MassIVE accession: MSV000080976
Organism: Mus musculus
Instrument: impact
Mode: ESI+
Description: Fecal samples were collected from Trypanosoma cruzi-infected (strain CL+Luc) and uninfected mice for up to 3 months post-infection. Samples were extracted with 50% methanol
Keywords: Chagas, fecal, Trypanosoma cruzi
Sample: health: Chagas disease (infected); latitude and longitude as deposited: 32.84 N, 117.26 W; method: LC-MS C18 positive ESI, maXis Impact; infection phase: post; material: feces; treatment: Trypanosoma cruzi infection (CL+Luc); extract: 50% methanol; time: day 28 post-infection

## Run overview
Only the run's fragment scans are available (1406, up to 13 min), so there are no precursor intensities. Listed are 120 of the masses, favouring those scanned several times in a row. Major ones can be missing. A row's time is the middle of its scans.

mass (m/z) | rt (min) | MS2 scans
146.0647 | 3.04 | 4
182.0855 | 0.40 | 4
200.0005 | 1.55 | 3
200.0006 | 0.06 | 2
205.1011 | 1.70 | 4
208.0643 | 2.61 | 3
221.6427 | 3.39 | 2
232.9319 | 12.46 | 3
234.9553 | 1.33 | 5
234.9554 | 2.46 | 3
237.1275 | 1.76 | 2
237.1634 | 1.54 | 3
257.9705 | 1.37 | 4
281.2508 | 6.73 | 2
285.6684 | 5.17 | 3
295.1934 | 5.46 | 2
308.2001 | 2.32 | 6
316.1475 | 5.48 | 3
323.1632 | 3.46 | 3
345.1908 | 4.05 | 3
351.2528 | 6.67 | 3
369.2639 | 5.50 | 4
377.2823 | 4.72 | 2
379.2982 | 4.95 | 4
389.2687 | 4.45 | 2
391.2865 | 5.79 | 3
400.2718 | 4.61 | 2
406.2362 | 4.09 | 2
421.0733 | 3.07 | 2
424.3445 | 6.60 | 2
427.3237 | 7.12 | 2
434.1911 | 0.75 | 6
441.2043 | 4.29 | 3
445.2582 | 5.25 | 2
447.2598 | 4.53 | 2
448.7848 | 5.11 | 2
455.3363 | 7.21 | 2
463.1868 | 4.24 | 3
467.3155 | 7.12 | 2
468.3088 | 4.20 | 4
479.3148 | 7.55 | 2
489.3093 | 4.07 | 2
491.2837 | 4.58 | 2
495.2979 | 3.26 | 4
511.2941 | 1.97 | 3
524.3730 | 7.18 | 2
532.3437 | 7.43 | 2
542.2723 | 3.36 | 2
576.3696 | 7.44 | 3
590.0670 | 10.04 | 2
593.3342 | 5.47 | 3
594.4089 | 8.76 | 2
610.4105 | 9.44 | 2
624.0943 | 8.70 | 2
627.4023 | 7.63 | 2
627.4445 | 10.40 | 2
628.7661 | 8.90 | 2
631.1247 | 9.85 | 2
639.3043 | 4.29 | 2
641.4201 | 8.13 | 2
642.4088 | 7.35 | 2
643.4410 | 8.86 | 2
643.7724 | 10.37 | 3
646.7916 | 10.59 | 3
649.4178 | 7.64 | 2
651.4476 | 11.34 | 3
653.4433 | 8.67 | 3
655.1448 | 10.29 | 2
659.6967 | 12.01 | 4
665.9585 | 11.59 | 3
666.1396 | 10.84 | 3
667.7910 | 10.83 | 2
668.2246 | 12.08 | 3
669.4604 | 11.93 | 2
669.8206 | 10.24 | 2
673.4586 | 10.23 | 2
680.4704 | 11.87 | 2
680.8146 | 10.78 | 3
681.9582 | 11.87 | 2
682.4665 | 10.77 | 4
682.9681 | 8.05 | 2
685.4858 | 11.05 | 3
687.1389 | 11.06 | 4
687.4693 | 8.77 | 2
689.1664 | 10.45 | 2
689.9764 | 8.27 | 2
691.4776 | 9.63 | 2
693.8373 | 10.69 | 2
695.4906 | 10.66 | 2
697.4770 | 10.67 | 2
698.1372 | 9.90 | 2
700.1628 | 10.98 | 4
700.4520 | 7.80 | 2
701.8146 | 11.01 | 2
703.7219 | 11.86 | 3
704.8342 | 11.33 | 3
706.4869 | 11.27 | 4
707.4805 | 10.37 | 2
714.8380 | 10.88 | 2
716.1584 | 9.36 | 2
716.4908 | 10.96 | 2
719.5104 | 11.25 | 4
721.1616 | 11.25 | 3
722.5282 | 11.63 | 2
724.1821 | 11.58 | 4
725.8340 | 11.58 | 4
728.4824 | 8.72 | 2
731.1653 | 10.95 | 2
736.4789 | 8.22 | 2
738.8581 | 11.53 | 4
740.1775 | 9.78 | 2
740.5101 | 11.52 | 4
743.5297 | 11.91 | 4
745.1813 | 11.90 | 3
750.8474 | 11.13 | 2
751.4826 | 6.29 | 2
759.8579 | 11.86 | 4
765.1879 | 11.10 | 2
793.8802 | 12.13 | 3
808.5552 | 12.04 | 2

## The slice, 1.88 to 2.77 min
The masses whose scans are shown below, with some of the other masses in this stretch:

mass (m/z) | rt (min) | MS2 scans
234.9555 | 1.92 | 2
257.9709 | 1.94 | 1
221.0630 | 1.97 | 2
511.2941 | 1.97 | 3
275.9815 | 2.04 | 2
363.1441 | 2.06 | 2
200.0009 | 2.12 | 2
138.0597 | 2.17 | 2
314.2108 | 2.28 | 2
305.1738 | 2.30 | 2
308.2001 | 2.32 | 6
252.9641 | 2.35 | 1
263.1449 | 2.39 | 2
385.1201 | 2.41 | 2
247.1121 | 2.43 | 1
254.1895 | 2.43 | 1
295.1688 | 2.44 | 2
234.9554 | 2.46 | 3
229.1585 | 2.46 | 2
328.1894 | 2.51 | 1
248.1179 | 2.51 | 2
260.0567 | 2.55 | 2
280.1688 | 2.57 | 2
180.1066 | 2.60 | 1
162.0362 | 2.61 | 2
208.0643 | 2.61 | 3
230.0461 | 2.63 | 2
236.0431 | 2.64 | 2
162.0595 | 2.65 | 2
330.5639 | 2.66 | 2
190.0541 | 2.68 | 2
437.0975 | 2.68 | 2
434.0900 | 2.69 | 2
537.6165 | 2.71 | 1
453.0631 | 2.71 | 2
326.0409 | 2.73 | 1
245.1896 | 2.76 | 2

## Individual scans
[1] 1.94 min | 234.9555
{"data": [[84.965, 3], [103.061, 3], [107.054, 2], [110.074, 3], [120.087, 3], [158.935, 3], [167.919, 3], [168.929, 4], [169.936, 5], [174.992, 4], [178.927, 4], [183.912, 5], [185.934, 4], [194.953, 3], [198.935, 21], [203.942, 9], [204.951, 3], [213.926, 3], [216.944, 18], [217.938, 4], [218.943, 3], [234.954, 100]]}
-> Reads as inorganic or metal-containing ion.

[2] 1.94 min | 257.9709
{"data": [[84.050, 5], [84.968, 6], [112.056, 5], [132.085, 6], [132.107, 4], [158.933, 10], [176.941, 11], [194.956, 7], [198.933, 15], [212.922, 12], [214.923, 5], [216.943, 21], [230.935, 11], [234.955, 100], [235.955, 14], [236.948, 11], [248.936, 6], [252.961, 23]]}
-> Reads as inorganic or metal-containing ion.

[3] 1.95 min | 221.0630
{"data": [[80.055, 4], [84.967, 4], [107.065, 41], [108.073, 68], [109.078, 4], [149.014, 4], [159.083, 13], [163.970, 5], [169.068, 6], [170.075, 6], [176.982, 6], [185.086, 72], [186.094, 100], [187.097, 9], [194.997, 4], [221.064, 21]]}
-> Tentative composition C9H15Cl2N2+. This scan alone may not settle the call.
Fragment ions:
  221.064 C9H15Cl2N2+ (precursor)
  185.086 C9H14ClN2+ (loss of HCl)
  170.075 C9H13ClN+ (loss of H2ClN)

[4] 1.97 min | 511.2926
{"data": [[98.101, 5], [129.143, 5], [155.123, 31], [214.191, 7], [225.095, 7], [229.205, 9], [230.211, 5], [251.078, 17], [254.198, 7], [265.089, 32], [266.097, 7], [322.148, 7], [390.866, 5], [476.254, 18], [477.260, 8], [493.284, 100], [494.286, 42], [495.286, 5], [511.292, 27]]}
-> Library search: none. No formula scored well. Precursor loses H2O to 493.284, H2O + NH3 to 476.254.

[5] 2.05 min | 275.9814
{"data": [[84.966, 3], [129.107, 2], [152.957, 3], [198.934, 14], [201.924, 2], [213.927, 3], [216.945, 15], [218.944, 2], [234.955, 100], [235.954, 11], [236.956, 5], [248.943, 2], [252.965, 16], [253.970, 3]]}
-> Reads as inorganic or metal-containing ion.

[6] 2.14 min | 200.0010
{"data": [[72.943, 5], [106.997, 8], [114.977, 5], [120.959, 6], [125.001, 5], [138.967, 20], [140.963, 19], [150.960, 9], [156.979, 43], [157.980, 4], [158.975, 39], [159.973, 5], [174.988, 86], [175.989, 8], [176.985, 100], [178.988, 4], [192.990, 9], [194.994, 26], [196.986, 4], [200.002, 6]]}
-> Reads as inorganic or metal-containing ion.

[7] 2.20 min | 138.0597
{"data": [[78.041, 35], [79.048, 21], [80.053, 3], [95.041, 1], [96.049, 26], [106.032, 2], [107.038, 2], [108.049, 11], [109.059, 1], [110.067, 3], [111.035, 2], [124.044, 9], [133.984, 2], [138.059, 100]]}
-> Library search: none. No formula scored well. Precursor loses CH2O to 108.049, C2H2O to 96.049.

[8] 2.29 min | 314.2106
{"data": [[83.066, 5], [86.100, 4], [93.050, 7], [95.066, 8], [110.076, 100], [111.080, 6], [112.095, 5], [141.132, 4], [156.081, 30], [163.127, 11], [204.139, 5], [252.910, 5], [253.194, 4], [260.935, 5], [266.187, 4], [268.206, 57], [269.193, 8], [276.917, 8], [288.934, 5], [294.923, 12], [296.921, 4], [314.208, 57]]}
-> Tentative composition C15H28N3O4+.

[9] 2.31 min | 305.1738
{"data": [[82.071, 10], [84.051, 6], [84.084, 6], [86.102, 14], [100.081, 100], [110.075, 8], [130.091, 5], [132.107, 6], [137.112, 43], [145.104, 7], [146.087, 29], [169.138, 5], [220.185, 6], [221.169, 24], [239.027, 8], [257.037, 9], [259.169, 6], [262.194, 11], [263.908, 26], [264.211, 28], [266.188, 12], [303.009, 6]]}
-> Tentative composition C13H25N2O6+. This scan alone may not settle the call. Some main peaks are unassigned, so the spectrum may be mixed.

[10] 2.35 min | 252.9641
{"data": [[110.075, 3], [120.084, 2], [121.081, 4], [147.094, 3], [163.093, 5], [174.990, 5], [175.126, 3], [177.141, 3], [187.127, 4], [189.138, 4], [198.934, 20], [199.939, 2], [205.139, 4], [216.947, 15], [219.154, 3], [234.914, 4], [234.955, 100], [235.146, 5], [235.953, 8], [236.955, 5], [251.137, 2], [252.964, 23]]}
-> Reads as inorganic or metal-containing ion.

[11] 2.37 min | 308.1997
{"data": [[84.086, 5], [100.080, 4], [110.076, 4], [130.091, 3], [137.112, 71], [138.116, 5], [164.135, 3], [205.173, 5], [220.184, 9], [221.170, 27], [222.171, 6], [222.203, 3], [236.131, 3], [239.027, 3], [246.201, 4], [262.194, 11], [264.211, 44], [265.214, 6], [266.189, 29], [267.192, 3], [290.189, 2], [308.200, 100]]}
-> Tentative composition C16H26N3O3+. This scan alone may not settle the call.

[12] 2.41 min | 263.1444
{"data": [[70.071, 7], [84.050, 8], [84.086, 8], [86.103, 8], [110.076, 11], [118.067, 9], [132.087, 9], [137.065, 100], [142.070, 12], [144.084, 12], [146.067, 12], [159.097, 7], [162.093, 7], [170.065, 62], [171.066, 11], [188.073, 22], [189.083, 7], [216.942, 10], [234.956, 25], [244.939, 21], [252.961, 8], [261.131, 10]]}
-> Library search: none. Candidate ion formulas, none certain: C11H23N2O3S+ 0.12.

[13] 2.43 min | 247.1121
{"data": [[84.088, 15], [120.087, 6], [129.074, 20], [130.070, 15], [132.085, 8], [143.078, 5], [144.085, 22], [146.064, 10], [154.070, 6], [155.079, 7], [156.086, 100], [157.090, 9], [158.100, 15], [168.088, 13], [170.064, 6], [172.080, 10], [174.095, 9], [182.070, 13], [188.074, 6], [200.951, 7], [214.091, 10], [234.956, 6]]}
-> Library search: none. Candidate ion formulas, none certain: C10H19N2O3S+ 0.79. Top candidate: [M+H]+ of C10H18N2O3S. Under C10H19N2O3S+: assigned product ions: 188.074 C8H14NO2S+, 174.095 C8H16NOS+, 172.080 C8H14NOS+, 170.064 C8H12NOS+, 158.100 C8H16NS+, 156.086 C8H14NS+, 154.070 C8H12NS+, 146.064 C6H12NOS+, 144.085 C7H14NS+, 132.085 C6H14NS+, 130.070 C6H12NS+, 129.074 C7H13S+. Precursor loses C2H5NO2 to 172.080.

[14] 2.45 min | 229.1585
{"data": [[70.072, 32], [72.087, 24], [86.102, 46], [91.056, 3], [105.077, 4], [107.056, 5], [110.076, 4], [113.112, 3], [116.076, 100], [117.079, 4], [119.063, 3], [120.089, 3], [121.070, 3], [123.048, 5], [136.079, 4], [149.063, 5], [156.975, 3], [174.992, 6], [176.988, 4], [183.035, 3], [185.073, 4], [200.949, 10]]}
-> Tentative composition C16H21O+. Possibly formed in the source. Some main peaks are unassigned, so the spectrum may be mixed.

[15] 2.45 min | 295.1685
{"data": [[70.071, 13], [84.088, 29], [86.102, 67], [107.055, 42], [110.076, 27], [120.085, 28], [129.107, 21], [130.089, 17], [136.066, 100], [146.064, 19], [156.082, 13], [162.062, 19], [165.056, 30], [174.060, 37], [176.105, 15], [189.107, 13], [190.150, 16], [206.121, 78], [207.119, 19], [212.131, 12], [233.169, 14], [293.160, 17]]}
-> Tentative composition C15H23N2O4+. This scan alone may not settle the call.

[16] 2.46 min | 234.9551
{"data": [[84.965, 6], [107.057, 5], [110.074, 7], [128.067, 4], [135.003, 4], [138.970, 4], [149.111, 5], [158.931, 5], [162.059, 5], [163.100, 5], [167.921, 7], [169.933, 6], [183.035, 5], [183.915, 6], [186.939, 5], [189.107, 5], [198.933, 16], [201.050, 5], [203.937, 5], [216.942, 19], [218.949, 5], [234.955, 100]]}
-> Reads as inorganic or metal-containing ion. This scan alone may not settle the call.

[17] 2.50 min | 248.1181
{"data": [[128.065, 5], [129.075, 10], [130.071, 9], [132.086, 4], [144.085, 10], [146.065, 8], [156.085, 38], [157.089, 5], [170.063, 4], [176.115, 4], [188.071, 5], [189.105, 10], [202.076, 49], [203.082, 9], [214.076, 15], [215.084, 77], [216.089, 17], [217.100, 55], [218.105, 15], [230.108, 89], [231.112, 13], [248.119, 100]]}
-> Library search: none. No formula scored well. Precursor loses H2O to 230.108, C2H6O to 202.076.

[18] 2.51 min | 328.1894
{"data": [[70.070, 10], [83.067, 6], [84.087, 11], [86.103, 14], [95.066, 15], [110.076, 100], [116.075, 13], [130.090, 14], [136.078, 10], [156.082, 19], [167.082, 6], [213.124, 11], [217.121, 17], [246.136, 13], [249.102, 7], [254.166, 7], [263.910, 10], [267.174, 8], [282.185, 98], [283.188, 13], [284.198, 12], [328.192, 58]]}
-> Tentative composition C15H26N3O5+.

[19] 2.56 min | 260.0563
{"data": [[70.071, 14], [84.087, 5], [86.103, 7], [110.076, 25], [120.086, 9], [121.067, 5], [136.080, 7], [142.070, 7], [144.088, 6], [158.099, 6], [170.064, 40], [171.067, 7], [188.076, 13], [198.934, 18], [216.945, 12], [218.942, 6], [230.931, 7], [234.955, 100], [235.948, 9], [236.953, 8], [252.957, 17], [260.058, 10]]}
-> Likely iron adduct ion: FeC7H19NO4Na+.

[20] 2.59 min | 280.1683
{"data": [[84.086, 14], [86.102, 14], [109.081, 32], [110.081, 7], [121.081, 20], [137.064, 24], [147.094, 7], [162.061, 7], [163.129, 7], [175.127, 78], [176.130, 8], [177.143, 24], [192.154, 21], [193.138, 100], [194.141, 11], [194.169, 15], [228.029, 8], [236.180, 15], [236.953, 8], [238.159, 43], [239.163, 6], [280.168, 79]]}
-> Tentative composition C14H22N3O3+. This scan alone may not settle the call. Some main peaks are unassigned, so the spectrum may be mixed.

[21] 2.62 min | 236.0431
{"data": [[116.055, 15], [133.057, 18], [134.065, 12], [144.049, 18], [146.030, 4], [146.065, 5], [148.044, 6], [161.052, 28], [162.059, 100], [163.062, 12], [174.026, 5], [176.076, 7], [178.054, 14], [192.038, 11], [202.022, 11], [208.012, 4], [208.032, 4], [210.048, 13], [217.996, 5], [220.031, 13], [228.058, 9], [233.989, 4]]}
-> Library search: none. Candidate ion formulas, none certain: C8H14NO3S2+ 0.24.

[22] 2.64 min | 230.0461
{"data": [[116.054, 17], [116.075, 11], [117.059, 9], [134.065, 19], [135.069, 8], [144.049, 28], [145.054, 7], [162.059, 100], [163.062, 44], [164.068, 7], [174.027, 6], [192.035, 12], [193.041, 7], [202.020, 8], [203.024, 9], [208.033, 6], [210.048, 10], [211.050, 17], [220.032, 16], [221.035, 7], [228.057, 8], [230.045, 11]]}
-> Ion C7H13NNaO4S+, likely [M+Na]+ of C7H13NO4S; structure open. This ion alone may not settle the call.
Fragment ions:
  230.045 C7H13NNaO4S+ (precursor)
  192.035 C6H10NO4S+ (loss of CH3Na)
  162.059 C6H12NO2S+ (loss of CHNaO2)
  144.049 C6H10NOS+ (loss of CH3NaO3)
  134.065 C5H12NOS+ (loss of C2HNaO3)
  116.054 C5H10NS+

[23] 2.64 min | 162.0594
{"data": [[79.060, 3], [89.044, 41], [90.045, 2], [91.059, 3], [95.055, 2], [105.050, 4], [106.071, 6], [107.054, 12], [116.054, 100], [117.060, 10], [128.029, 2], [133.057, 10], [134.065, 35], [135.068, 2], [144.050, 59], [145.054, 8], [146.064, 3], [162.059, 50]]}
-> Ion C6H12NO2S+, likely [M+H]+ of C6H11NO2S; structure open. This scan alone may not settle the call.
Fragment ions:
  162.059 C6H12NO2S+ (precursor)
  144.050 C6H10NOS+ (loss of H2O)
  134.065 C5H12NOS+ (loss of CO)
  116.054 C5H10NS+ (loss of CH2O2)
  107.054 C4H11OS+ (loss of C2HNO)
  106.071 C4H12NS+ (loss of C2O2)

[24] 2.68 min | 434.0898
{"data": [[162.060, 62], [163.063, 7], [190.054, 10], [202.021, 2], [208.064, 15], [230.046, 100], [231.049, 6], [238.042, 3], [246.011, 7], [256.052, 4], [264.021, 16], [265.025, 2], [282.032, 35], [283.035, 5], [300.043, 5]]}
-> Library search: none. Candidate ion formulas, none certain: C15H20N3O10S+ 0.19.

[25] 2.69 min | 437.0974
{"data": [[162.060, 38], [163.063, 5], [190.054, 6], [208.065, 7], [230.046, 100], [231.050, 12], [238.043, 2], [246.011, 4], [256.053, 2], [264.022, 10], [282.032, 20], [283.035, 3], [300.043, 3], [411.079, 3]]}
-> Tentative composition C20H18N2NaO8+.
Fragment ions:
  230.046 C12H8NO4+

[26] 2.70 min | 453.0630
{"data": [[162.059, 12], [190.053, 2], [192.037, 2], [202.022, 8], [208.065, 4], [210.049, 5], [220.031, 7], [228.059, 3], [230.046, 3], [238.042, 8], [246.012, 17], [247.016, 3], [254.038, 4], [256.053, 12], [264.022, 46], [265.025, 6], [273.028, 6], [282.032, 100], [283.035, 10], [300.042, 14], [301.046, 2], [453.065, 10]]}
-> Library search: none. Candidate ion formulas, none certain: C18H17N2O10S+ 0.19.

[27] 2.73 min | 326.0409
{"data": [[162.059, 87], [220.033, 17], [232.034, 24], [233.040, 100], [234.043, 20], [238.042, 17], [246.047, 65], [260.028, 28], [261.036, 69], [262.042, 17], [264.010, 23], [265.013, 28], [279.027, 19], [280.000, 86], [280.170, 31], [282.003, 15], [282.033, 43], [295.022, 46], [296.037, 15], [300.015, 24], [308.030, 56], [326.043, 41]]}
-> Likely Urothion, CSc1c(C(O)CO)sc2nc3nc(N)[nH]c(=O)c3nc12 (C11H11N5O3S2, [M+H]+).

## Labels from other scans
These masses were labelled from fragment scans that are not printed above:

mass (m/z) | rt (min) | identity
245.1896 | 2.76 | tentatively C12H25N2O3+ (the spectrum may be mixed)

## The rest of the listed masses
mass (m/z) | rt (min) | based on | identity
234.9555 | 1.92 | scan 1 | probably an inorganic or metal-containing ion
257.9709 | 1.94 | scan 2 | probably an inorganic or metal-containing ion
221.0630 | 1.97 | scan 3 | tentatively C9H15Cl2N2+
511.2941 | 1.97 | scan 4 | unknown
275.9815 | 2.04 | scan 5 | probably an inorganic or metal-containing ion
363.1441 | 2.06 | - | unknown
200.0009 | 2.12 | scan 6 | probably an inorganic or metal-containing ion
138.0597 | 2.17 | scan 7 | unknown
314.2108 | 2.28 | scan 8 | tentatively C15H28N3O4+
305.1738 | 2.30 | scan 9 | tentatively C13H25N2O6+ (the spectrum may be mixed)
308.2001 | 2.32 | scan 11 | tentatively C16H26N3O3+
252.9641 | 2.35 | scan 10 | probably an inorganic or metal-containing ion
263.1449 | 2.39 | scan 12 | unknown
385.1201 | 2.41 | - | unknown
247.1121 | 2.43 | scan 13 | unknown
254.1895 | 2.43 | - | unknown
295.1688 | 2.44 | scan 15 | tentatively C15H23N2O4+
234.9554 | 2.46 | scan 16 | probably an inorganic or metal-containing ion
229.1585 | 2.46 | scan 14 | tentatively C16H21O+ (the spectrum may be mixed)
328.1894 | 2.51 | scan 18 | tentatively C15H26N3O5+
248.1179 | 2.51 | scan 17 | unknown
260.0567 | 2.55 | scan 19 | probably an iron adduct ion
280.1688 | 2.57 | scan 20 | tentatively C14H22N3O3+ (the spectrum may be mixed)
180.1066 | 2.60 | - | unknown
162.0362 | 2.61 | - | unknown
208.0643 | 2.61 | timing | probably [M+H]+ of the molecule that gives 230.0461 (C7H13NO4S)
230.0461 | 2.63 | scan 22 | probably C7H13NO4S [M+Na]+
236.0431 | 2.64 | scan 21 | unknown
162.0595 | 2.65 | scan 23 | probably C6H11NO2S [M+H]+
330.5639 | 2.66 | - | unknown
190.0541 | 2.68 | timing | probably [M+H-H2O]+ of the molecule that gives 230.0461 (C7H13NO4S)
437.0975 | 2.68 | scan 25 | tentatively C20H18N2NaO8+
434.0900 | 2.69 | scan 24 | unknown
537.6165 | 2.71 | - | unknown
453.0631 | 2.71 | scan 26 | unknown
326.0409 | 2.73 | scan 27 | likely Urothion, C11H11N5O3S2 [M+H]+

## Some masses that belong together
- At 2.63 min, 3 masses probably come from one molecule, C7H13NO4S: 230.0461 [M+Na]+, 208.0643 [M+H]+ and 190.0541 [M+H-H2O]+.